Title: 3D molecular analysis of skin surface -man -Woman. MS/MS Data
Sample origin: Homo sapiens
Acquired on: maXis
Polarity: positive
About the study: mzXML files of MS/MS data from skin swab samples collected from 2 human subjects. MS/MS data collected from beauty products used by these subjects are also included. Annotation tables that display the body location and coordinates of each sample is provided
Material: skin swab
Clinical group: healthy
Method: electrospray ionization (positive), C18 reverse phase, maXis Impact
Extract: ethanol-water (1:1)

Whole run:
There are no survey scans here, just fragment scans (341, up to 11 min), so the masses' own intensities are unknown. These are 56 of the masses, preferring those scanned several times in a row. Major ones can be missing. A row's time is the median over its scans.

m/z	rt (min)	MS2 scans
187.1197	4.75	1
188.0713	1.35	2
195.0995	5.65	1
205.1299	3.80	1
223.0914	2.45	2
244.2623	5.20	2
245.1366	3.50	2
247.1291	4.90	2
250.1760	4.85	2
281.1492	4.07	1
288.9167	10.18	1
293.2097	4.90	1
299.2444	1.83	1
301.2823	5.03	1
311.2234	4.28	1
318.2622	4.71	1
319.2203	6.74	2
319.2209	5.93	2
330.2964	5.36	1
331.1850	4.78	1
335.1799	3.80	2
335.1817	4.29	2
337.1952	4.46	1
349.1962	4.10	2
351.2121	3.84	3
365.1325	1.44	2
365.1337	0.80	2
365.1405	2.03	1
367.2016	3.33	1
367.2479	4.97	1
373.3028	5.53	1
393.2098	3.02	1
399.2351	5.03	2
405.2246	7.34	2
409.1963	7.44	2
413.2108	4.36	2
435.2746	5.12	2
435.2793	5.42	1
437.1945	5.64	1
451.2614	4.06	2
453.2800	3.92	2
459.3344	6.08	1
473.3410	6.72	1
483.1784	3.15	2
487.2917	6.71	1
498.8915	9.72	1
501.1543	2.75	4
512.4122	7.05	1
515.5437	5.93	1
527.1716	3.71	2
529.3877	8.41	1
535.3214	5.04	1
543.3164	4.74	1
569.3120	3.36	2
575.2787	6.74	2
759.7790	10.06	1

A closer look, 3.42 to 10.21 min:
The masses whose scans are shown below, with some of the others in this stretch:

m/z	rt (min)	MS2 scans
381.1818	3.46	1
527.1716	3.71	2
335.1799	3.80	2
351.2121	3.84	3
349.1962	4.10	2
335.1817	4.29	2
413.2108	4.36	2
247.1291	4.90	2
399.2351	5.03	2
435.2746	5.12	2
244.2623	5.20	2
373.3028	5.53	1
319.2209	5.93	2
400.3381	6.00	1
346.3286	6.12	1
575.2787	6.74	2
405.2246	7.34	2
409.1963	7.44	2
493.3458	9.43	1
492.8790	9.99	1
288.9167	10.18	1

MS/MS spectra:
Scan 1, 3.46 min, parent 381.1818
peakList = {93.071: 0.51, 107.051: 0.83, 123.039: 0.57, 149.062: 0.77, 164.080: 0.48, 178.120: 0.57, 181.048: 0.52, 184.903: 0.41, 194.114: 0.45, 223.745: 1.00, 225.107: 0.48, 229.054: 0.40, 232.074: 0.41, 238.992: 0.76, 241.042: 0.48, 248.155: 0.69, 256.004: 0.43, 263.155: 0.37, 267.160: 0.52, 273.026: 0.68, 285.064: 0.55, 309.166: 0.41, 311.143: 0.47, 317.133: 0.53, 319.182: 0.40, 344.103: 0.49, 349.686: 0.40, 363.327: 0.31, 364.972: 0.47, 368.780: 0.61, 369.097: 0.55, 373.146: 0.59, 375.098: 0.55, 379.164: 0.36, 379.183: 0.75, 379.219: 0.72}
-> Best ion formula, uncertain: C22H25N2O4+. Much of the strong signal is not assigned to this ion.

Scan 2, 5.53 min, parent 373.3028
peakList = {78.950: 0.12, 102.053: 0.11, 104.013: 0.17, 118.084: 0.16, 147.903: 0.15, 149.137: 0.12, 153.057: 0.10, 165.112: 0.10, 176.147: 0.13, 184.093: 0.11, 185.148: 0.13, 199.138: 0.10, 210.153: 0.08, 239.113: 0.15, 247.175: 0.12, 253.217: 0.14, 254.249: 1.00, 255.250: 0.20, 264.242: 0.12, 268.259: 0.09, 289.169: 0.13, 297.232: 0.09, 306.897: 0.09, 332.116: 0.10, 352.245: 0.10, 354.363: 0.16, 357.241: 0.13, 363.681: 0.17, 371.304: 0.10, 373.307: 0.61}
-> Best ion formula, uncertain: C20H41N2O4+. This spectrum alone may not be enough to confirm it.

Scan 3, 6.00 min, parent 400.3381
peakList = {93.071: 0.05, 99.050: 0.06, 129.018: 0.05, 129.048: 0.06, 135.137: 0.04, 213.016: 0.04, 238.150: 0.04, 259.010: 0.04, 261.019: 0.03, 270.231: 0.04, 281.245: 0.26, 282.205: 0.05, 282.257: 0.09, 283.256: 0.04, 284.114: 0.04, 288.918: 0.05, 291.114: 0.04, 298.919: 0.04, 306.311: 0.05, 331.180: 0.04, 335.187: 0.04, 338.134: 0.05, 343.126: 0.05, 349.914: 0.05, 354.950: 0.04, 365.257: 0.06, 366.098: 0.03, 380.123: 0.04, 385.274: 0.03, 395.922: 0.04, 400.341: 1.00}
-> Best ion formula, uncertain: C23H46NO4+. A better scan would help confirm this.

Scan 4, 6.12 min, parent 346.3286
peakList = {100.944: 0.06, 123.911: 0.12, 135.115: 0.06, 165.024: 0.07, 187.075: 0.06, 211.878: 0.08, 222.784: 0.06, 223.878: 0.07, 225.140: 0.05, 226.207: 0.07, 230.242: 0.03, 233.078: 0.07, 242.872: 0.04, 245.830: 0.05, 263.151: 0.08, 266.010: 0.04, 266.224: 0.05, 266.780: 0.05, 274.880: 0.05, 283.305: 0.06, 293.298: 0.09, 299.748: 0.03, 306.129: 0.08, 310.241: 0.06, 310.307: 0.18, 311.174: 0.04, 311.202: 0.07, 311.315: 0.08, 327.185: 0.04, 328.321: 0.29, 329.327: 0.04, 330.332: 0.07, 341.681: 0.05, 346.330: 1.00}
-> Best ion formula, uncertain: C20H44NO3+. Another ion of the same compound would help confirm this.

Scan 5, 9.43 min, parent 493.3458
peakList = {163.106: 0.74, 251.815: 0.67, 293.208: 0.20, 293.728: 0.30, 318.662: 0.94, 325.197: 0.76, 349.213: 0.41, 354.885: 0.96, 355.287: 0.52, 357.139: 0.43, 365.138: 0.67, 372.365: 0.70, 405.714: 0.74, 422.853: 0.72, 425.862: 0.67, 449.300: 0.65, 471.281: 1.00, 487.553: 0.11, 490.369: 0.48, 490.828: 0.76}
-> Best ion formula, uncertain: C27H50NaO6+. Another ion of the same compound would help confirm this. Much of the strong signal is not assigned to this ion.

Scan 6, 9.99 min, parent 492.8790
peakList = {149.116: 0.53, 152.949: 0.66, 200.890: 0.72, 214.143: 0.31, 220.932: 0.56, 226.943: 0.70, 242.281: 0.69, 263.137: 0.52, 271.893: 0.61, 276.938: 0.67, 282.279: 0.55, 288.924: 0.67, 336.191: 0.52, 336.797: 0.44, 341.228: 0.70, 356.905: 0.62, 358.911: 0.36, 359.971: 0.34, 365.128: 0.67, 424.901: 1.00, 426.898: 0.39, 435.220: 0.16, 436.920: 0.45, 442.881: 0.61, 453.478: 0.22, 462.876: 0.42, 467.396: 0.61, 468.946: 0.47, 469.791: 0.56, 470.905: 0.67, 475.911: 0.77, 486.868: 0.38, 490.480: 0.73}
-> Likely inorganic or metal-containing ion. (p = 0.65)

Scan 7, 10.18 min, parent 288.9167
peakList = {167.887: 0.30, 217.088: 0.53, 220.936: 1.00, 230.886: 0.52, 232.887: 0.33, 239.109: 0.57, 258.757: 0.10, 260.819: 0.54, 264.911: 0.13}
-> Likely inorganic or metal-containing ion. (p = 0.65)

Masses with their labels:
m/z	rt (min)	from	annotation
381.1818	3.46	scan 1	tentatively C22H25N2O4+ (the spectrum may be mixed)
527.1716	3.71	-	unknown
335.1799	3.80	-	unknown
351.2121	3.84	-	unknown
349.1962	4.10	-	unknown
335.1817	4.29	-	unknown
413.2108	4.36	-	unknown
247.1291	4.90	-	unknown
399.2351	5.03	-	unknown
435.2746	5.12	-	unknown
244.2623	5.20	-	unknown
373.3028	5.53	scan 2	tentatively C20H41N2O4+
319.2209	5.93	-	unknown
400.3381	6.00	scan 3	tentatively C23H46NO4+
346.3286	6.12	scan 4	tentatively C20H44NO3+
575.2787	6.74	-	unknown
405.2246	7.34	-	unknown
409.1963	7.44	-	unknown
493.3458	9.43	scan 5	tentatively C27H50NaO6+ (the spectrum may be mixed)
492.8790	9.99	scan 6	probably an inorganic or metal-containing ion
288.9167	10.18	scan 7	probably an inorganic or metal-containing ion